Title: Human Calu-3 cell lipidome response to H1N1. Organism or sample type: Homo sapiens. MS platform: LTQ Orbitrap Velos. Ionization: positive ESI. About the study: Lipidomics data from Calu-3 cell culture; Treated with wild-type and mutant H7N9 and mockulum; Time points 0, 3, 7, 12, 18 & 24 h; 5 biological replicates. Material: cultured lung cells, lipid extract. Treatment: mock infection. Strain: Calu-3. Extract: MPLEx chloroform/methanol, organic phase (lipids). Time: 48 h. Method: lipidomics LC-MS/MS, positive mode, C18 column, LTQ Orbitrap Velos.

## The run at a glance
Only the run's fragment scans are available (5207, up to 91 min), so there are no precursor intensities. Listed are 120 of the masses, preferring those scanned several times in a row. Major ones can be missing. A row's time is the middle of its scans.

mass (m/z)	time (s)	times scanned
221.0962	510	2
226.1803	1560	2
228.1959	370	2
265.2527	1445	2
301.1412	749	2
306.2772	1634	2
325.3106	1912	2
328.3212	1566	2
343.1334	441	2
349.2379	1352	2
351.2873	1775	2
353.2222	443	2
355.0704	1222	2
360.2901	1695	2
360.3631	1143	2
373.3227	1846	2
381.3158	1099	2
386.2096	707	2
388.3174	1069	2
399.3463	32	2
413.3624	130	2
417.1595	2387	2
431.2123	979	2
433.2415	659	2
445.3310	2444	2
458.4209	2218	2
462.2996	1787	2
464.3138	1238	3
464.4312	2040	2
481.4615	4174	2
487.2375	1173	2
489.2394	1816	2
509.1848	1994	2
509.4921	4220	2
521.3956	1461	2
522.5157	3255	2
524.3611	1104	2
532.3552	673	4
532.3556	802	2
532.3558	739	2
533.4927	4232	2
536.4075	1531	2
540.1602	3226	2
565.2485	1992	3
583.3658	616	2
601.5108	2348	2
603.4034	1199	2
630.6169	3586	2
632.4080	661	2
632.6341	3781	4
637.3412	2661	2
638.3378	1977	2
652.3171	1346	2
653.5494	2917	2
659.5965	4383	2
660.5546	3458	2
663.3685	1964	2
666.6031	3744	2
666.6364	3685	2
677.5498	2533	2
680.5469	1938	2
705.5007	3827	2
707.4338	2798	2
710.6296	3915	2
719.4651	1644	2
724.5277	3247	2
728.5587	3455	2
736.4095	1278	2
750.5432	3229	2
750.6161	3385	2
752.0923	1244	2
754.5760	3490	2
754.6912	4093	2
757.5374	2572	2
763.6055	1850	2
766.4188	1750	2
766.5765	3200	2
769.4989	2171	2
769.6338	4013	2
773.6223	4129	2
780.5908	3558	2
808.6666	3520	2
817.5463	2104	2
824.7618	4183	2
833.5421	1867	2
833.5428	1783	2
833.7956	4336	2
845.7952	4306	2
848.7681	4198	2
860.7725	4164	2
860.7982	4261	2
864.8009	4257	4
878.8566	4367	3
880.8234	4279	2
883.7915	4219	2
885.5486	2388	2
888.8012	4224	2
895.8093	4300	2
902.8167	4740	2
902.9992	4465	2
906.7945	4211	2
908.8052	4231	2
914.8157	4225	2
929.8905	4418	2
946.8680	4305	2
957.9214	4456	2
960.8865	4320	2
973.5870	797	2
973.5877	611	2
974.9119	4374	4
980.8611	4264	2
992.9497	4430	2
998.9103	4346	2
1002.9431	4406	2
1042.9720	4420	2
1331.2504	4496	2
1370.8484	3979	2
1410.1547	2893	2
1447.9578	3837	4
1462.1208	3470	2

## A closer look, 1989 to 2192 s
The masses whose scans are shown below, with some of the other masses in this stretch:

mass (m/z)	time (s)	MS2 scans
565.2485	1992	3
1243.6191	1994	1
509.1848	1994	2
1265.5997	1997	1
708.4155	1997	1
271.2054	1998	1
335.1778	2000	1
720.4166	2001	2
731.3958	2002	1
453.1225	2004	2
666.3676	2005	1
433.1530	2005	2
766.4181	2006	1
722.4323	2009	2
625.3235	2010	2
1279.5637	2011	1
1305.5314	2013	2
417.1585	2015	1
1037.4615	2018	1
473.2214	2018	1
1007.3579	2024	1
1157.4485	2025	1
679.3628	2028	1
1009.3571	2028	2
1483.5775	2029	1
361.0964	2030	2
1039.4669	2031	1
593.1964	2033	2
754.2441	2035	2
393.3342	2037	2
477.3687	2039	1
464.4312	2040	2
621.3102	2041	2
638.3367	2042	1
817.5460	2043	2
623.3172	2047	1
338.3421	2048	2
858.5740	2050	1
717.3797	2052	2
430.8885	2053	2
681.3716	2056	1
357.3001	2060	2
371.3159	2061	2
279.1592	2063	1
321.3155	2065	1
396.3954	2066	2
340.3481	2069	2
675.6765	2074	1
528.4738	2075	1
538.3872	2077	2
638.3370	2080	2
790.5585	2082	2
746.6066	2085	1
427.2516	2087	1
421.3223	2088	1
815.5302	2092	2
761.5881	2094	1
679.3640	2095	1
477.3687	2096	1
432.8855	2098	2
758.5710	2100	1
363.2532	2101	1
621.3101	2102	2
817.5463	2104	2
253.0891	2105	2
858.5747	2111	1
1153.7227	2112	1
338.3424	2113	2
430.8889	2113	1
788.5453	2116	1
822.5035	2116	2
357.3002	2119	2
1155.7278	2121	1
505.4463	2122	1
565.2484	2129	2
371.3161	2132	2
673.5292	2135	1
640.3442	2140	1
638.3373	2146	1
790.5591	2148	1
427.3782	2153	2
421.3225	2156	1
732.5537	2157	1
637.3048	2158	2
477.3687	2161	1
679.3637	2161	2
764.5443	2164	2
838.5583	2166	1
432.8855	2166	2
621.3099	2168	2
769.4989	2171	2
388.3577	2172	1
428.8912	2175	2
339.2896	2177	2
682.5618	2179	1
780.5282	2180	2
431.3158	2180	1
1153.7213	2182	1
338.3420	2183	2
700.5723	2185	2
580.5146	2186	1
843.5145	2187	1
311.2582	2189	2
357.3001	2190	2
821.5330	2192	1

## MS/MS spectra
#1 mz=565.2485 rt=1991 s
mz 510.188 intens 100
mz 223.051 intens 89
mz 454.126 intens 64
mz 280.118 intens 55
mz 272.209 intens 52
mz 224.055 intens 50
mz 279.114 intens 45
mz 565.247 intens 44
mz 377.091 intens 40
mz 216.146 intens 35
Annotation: No formula scored well. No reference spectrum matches.

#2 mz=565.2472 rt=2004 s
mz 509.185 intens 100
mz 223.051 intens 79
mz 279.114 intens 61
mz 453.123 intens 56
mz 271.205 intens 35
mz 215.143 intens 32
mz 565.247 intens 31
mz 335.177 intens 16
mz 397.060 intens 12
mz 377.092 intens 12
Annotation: Best ion formula, uncertain: C29H43O7P2+.
Peak assignments:
- 215.143 = C15H19O+
- 223.051 = C11H12O3P+
- 271.205 = C19H27O+
- 279.114 = C15H20O3P+
- 335.177 = C19H28O3P+
- 377.092 = C15H23O7P2+
- 397.060 = C17H19O7P2+
- 453.123 = C21H27O7P2+
- 509.185 = C25H35O7P2+ (loss of C4H8)
- 565.247 = C29H43O7P2+ (precursor)

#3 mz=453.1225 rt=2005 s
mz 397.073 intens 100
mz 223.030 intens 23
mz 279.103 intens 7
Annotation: Ranked ion formulas (unconfirmed): C22H21N4O5S+ 0.35. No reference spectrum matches.

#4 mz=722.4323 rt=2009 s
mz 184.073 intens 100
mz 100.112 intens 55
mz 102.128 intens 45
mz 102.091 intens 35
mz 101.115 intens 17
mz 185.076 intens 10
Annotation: Low-mass fragments fit 102.128 C6H16N+, 102.091 C5H12NO+, 100.112 C6H14N+. No formula scored well. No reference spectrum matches.

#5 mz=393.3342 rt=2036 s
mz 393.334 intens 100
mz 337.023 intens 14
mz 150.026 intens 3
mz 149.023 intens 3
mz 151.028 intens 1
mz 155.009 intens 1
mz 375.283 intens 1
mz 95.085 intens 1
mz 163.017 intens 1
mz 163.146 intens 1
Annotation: Best ion formula, uncertain: C23H46NaO3+. Another ion of the same compound would help confirm this.

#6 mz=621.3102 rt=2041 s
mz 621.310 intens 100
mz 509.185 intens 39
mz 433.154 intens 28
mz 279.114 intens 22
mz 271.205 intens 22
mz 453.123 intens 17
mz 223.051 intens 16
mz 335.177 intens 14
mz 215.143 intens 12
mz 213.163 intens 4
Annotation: C33H51O7P2+; most likely C33H50O7P2 as [M+H]+. No structure assigned.
Peak assignments:
- 213.163 = C16H21+
- 215.143 = C15H19O+
- 223.051 = C11H12O3P+
- 271.205 = C19H27O+
- 279.114 = C15H20O3P+
- 335.177 = C19H28O3P+
- 433.154 = C19H31O7P2+
- 453.123 = C21H27O7P2+
- 509.185 = C25H35O7P2+
- 621.310 = C33H51O7P2+ (precursor)

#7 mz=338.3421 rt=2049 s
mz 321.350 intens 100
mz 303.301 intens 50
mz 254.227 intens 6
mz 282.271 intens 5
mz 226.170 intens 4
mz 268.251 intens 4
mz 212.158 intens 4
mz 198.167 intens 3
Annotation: Composition C22H44NO+; not identified further. This scan alone may not settle the call. Much of the strong signal is not assigned to this ion.

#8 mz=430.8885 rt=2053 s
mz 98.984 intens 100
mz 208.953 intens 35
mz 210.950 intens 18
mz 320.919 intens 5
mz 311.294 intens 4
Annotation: Likely inorganic or metal-containing ion.

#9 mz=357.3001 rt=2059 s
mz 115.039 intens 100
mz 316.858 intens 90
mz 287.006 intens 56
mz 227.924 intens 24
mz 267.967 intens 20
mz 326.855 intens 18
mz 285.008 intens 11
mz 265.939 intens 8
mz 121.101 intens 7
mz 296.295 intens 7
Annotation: Best ion formula, uncertain: C21H41O4+. Much of the strong signal is not assigned to this ion.

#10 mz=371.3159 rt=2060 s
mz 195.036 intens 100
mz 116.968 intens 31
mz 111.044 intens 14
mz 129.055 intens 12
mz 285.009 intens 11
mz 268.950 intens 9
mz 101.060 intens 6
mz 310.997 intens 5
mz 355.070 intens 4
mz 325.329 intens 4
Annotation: Composition C22H43O4+; not identified further. Much of the strong signal is not assigned to this ion.

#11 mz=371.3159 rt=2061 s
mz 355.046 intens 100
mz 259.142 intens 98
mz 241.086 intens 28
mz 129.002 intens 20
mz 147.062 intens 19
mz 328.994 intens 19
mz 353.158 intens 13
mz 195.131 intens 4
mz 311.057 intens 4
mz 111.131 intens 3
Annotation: Composition C22H43O4+; not identified further. This scan alone may not settle the call. Much of the strong signal is not assigned to this ion.

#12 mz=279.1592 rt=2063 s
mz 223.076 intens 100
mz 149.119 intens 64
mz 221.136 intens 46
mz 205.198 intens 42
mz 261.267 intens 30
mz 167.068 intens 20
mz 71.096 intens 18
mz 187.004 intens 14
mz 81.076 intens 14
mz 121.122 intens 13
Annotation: Composition C16H23O4+; not identified further. This scan alone may not settle the call.

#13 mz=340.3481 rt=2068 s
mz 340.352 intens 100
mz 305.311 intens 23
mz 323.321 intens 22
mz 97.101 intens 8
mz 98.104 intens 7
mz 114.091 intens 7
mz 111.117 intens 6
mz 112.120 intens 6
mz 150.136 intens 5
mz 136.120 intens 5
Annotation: Neutral losses: NH3 to 323.321, H2O + NH3 to 305.311. Low-mass fragments fit 114.091 C6H12NO+, 111.117 C8H15+, 97.101 C7H13+. No formula scored well. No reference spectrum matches.

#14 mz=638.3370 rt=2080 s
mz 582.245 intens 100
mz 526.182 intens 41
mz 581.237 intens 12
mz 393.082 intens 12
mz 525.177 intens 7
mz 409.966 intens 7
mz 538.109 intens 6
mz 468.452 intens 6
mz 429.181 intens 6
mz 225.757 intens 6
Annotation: Best ion formula, uncertain: C33H54NO7P2+. Another ion of the same compound would help confirm this. Much of the strong signal is not assigned to this ion.

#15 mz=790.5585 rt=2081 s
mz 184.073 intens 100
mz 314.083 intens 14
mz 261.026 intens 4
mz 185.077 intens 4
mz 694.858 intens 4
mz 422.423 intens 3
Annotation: Best ion formula, uncertain: C42H81NO10P+. Likely class: Glycerophospholipids.
Peak assignments:
- 184.073 = C5H15NO4P+

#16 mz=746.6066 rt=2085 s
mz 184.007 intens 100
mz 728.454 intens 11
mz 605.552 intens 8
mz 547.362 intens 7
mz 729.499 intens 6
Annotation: Best ion formula, uncertain: C42H85NO7P+.

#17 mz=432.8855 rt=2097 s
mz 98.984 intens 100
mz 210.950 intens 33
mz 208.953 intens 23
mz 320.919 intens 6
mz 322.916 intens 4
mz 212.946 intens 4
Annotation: Likely inorganic or metal-containing ion.

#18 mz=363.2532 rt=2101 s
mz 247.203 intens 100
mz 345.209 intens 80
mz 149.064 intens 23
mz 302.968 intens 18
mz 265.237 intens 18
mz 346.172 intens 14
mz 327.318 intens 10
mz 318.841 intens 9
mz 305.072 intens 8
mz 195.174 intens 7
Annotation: Best ion formula, uncertain: C22H35O4+.

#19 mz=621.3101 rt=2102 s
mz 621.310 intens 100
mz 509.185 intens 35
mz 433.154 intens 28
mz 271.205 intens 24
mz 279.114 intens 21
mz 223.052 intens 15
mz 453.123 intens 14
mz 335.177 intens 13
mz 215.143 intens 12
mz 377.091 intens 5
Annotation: C33H51O7P2+; most likely C33H50O7P2 as [M+H]+. No structure assigned. Likely class: Benzene and substituted derivatives.
Peak assignments:
- 215.143 = C15H19O+
- 223.052 = C11H12O3P+
- 271.205 = C19H27O+
- 279.114 = C15H20O3P+
- 335.177 = C19H28O3P+
- 377.091 = C15H23O7P2+
- 433.154 = C19H31O7P2+
- 453.123 = C21H27O7P2+
- 509.185 = C25H35O7P2+
- 621.310 = C33H51O7P2+ (precursor)

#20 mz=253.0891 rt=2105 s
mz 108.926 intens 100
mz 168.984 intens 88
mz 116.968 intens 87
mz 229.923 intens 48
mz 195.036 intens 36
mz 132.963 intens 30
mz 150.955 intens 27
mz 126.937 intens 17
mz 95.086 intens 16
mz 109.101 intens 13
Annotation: Low-mass fragments fit 109.101 C8H13+, 95.086 C7H11+. No formula scored well. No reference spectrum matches.

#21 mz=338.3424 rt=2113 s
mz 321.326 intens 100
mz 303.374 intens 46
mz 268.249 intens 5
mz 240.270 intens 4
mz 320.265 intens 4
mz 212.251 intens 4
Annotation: Composition C22H44NO+; not identified further. This scan alone may not settle the call. Much of the strong signal is not assigned to this ion.

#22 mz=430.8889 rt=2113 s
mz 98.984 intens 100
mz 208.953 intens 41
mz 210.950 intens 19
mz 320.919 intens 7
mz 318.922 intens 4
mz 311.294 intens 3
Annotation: Likely inorganic or metal-containing ion.

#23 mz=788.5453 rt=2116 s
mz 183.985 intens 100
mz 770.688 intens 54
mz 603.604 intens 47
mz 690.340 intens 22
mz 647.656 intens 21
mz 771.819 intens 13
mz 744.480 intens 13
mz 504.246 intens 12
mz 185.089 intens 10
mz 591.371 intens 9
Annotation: Best ion formula, uncertain: C42H79NO10P+.

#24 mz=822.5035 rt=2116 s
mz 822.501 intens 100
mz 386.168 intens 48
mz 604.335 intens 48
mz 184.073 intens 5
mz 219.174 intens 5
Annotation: Best ion formula, uncertain: C48H69N3NaO7+.
Candidates for C48H69N3O7 [M+Na]+, with the chance of each:
- CC(C)(C)c1cc(Cn2c(=O)n(Cc3cc(C(C)(C)C)c(O)c(C(C)(C)C)c3)c(=O)n(Cc3cc(C(C)(C)C)c(O)c(C(C)(C)CO)c3)c2=O)cc(C(C)(C)C)c1O (in silico): 0.06
- CC(C)(C)c1cc(Cn2c(=O)n(Cc3cc(C(C)(C)C)c(O)c(C(C)(C)C)c3)c(=O)n(Cc3cc(C(C)(C)C)c(O)c(C(C)(C)C)c3O)c2=O)cc(C(C)(C)C)c1O (in silico): 0.05
- CC(C)(C)c1cc(Cn2c(=O)n(Cc3cc(C(C)(C)C)c(O)c(C(C)(C)C)c3)c(=O)n(C(O)c3cc(C(C)(C)C)c(O)c(C(C)(C)C)c3)c2=O)cc(C(C)(C)C)c1O (in silico): 0.04
- something else: 0.85
Peak assignments:
- 219.174 = C15H23O+
- 386.168 = C18H25N3NaO5+
- 604.335 = C33H47N3NaO6+
- 822.501 = C48H69N3NaO7+ (precursor)

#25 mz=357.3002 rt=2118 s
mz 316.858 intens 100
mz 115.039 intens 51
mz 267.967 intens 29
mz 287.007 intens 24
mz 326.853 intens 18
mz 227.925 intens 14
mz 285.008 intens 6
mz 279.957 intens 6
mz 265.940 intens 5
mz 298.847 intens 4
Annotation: Best ion formula, uncertain: C21H41O4+. Much of the strong signal is not assigned to this ion.

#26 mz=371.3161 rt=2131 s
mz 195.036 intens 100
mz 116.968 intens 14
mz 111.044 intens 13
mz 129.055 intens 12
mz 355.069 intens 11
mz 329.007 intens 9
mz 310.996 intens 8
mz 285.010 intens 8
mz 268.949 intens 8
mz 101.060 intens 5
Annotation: Composition C22H43O4+; not identified further. Much of the strong signal is not assigned to this ion.

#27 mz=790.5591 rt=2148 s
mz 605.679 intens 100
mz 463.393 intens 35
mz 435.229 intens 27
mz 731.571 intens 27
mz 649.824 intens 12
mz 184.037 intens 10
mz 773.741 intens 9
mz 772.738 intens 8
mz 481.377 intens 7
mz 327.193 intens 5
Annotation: Composition C42H81NO10P+; not identified further. This scan alone may not settle the call.

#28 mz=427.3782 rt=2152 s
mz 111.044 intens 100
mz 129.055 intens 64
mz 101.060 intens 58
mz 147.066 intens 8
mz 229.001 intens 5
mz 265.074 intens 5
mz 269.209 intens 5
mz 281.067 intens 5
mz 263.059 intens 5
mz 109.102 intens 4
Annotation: C26H51O4+; most likely C26H50O4 as [M+H]+. No structure assigned.
Candidates for C26H50O4 [M+H]+, with the chance of each:
- bis(8-methylnonyl) hexanedioate, CC(C)CCCCCCCOC(=O)CCCCC(=O)OCCCCCCCC(C)C: 0.21
- didecyl hexanedioate, CCCCCCCCCCOC(=O)CCCCC(=O)OCCCCCCCCCC: 0.08
- bis(5-methyl-2-propan-2-ylhexyl) hexanedioate, CC(C)CCC(COC(=O)CCCCC(=O)OCC(CCC(C)C)C(C)C)C(C)C: 0.03
- something else: 0.68
Peak assignments:
- 101.060 = C5H9O2+
- 111.044 = C6H7O2+
- 129.055 = C6H9O3+
- 147.066 = C6H11O4+

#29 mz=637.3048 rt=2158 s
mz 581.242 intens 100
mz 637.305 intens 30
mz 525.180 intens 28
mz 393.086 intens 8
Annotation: Neutral losses: C4H8 to 581.242. Ranked ion formulas (unconfirmed): C29H49O15+ 0.48. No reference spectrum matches.

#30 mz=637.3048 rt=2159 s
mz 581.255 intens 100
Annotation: Ranked ion formulas (unconfirmed): C27H50NaO15+ 0.34; C33H49O10S+ 0.11. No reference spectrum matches.

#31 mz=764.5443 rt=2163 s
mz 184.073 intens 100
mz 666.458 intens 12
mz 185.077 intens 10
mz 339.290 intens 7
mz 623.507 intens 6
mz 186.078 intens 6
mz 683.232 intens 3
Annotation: A weak lead: PS 34:0, C40H78NO10P, [M+H]+. This scan alone may not settle the call.
Peak assignments:
- 184.073 = C5H15NO4P+
- 339.290 = C21H39O3+

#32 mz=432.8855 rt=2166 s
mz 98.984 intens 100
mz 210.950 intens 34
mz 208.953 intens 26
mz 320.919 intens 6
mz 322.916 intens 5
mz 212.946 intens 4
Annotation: Likely inorganic or metal-containing ion.

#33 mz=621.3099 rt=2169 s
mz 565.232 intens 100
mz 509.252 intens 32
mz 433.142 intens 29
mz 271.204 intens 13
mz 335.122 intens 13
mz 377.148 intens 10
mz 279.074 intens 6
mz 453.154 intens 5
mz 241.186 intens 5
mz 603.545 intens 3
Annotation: Composition C33H51O7P2+; not identified further. This scan alone may not settle the call.

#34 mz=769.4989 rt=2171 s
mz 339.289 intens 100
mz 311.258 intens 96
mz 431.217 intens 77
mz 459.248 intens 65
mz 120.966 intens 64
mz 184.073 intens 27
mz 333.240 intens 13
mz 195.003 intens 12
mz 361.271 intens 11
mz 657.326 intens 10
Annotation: Best ion formula, uncertain: C40H75NaO10P+.
Peak assignments:
- 195.003 = C3H9NaO6P+
- 311.258 = C19H35O3+
- 333.240 = C19H34NaO3+
- 339.289 = C21H39O3+
- 361.271 = C21H38NaO3+
- 431.217 = C19H37NaO7P+
- 459.248 = C21H41NaO7P+

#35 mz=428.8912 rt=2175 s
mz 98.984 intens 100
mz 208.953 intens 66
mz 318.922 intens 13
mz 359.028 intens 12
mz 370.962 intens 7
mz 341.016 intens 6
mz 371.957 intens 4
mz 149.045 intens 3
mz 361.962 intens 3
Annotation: [M+H]+ of C9H15Cl6O4P; probably Tris(1,3-dichloro-2-propyl) phosphate, O=P(OC(CCl)CCl)(OC(CCl)CCl)OC(CCl)CCl or a near isomer.
Candidates for C9H15Cl6O4P [M+H]+, with the chance of each:
- Tris(1,3-dichloro-2-propyl) phosphate, O=P(OC(CCl)CCl)(OC(CCl)CCl)OC(CCl)CCl: 0.40
- something else: 0.60
Peak assignments:
- 208.953 = C3H8Cl2O4P+

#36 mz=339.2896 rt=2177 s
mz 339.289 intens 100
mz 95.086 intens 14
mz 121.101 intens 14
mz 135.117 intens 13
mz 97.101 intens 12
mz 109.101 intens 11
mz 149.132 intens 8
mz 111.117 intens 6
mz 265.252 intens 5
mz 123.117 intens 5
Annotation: Composition C21H39O3+; not identified further.
Peak assignments:
- 95.086 = C7H11+
- 97.101 = C7H13+
- 109.101 = C8H13+
- 111.117 = C8H15+
- 121.101 = C9H13+
- 123.117 = C9H15+
- 135.117 = C10H15+
- 149.132 = C11H17+
- 265.252 = C18H33O+ (loss of C3H6O2)
- 339.289 = C21H39O3+ (precursor)

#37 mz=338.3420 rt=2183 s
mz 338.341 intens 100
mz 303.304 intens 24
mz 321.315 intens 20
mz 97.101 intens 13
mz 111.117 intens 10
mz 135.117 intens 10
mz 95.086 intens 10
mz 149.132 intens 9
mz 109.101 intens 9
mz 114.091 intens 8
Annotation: C22H44NO+; most likely C22H43NO as [M+H]+. No structure assigned.
Peak assignments:
- 95.086 = C7H11+
- 97.101 = C7H13+
- 109.101 = C8H13+
- 111.117 = C8H15+
- 114.091 = C6H12NO+
- 135.117 = C10H15+
- 149.132 = C11H17+
- 303.304 = C22H39+ (loss of H2O + NH3)
- 321.315 = C22H41O+ (loss of NH3)
- 338.341 = C22H44NO+ (precursor)

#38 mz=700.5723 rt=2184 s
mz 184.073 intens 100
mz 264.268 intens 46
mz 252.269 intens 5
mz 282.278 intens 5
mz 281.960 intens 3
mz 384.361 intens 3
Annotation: Fragments are those of a hexosylceramide. Mass fits HexCer 18:1;O2/16:0, C40H77NO8, as [M+H]+.
Peak assignments:
- 252.269 = C17H34N+
- 264.268 = C18H34N+
- 282.278 = C18H36NO+

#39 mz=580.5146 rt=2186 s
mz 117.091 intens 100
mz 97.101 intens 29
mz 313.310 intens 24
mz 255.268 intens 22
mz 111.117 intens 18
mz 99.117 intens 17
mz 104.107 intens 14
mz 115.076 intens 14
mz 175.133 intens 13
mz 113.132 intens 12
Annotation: C32H70NO7+; most likely C32H66O7 as [M+NH4]+. No structure assigned.
Candidates for C32H66O7 [M+NH4]+, with the chance of each:
- CCCCCCCCCCCCCCOCC(C)OCC(C)OCC(C)OCC(C)OCC(C)OCC(C)O (in silico): 0.22
- something else: 0.78
Peak assignments:
- 97.101 = C7H13+
- 99.117 = C7H15+
- 111.117 = C8H15+
- 113.132 = C8H17+
- 115.076 = C6H11O2+
- 117.091 = C6H13O2+
- 175.133 = C9H19O3+
- 255.268 = C17H35O+
- 313.310 = C20H41O2+

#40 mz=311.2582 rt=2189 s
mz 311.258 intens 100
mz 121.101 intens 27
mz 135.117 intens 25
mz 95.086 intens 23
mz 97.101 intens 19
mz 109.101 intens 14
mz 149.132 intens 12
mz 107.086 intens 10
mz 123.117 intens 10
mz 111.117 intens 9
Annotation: Composition C19H35O3+; not identified further.
Peak assignments:
- 95.086 = C7H11+
- 97.101 = C7H13+
- 107.086 = C8H11+
- 109.101 = C8H13+
- 111.117 = C8H15+
- 121.101 = C9H13+
- 123.117 = C9H15+
- 135.117 = C10H15+
- 149.132 = C11H17+
- 311.258 = C19H35O3+ (precursor)

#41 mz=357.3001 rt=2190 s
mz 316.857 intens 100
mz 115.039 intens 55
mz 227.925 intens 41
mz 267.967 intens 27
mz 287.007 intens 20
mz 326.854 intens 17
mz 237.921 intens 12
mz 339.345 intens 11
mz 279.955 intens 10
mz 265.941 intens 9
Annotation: Best ion formula, uncertain: C21H41O4+. Much of the strong signal is not assigned to this ion.

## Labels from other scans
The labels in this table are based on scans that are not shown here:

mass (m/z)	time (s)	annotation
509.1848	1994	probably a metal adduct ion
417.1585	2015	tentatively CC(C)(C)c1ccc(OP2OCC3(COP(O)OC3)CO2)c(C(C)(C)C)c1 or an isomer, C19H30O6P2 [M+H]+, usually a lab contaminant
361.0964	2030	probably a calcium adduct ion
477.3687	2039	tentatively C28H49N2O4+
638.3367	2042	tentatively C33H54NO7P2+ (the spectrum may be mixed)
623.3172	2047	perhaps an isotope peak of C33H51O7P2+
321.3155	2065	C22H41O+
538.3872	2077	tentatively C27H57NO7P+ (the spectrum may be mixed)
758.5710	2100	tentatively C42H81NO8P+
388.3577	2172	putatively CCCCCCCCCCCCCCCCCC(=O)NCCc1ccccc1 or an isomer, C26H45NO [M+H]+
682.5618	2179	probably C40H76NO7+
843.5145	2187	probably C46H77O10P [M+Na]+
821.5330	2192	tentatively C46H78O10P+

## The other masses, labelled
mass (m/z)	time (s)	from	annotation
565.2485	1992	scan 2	tentatively C29H43O7P2+
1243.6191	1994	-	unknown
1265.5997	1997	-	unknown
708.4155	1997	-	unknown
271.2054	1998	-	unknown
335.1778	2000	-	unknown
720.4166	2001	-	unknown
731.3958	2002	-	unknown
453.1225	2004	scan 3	unknown
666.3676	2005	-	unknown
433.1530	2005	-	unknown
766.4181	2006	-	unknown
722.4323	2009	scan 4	unknown
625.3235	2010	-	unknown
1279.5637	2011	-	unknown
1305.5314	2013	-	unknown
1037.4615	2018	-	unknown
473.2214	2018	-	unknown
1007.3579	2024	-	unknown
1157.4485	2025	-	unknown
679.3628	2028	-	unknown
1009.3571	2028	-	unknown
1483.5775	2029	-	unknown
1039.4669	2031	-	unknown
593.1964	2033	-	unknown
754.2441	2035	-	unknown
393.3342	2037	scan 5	tentatively C23H46NaO3+
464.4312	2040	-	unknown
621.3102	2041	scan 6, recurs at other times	probably C33H50O7P2 [M+H]+ (perhaps background, or a peak's tail)
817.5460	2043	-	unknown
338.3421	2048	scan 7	probably C22H44NO+ (the spectrum may be mixed)
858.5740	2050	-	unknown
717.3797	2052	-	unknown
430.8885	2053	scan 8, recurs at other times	probably an inorganic or metal-containing ion (perhaps background, or a peak's tail)
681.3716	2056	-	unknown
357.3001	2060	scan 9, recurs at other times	tentatively C21H41O4+ (the spectrum may be mixed) (perhaps background, or a peak's tail)
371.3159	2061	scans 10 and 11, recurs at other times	probably C22H43O4+ (the spectrum may be mixed) (perhaps background, or a peak's tail)
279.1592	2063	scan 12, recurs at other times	probably C16H23O4+ (perhaps background, or a peak's tail)
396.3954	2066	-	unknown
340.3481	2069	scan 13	unknown
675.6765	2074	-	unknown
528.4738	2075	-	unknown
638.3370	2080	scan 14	tentatively C33H54NO7P2+ (the spectrum may be mixed)
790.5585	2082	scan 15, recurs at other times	tentatively C42H81NO10P+ (perhaps background, or a peak's tail)
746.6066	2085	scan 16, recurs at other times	tentatively C42H85NO7P+ (perhaps background, or a peak's tail)
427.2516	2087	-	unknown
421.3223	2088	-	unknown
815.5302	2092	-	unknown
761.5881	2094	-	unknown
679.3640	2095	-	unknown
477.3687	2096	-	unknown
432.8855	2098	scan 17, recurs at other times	probably an inorganic or metal-containing ion (perhaps background, or a peak's tail)
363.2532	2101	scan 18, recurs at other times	tentatively C22H35O4+ (perhaps background, or a peak's tail)
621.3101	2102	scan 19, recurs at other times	probably C33H50O7P2 [M+H]+ (perhaps background, or a peak's tail)
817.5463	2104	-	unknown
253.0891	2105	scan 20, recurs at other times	unknown (perhaps background, or a peak's tail)
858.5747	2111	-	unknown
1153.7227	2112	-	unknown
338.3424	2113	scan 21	probably C22H44NO+ (the spectrum may be mixed)
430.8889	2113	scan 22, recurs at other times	probably an inorganic or metal-containing ion (perhaps background, or a peak's tail)
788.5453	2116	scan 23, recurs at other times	tentatively C42H79NO10P+ (perhaps background, or a peak's tail)
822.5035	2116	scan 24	tentatively C48H69N3NaO7+
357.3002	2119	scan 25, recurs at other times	tentatively C21H41O4+ (the spectrum may be mixed) (perhaps background, or a peak's tail)
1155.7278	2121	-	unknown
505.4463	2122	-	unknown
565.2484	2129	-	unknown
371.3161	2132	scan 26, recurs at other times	probably C22H43O4+ (the spectrum may be mixed) (perhaps background, or a peak's tail)
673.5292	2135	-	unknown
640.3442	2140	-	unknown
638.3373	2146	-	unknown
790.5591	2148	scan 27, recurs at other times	probably C42H81NO10P+ (perhaps background, or a peak's tail)
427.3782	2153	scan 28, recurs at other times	probably C26H50O4 [M+H]+ (perhaps background, or a peak's tail)
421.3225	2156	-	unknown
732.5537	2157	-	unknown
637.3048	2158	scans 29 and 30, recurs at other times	unknown (perhaps background, or a peak's tail)
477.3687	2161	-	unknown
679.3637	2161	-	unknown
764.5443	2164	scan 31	tentatively PS 34:0, C40H78NO10P [M+H]+
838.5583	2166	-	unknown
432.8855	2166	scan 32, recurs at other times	probably an inorganic or metal-containing ion (perhaps background, or a peak's tail)
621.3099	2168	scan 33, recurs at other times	probably C33H51O7P2+ (perhaps background, or a peak's tail)
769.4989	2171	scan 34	tentatively C40H75NaO10P+
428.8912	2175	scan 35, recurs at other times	likely Tris(1,3-dichloro-2-propyl) phosphate or an isomer, C9H15Cl6O4P [M+H]+, usually a lab contaminant (perhaps background, or a peak's tail)
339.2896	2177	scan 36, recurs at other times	C21H39O3+ (perhaps background, or a peak's tail)
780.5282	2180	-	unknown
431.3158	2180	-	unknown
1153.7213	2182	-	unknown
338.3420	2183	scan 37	probably C22H43NO [M+H]+
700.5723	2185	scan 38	HexCer 18:1;O2/16:0, C40H77NO8 [M+H]+
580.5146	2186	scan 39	probably C32H66O7 [M+NH4]+
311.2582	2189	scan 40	C19H35O3+
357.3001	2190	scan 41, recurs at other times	tentatively C21H41O4+ (the spectrum may be mixed) (perhaps background, or a peak's tail)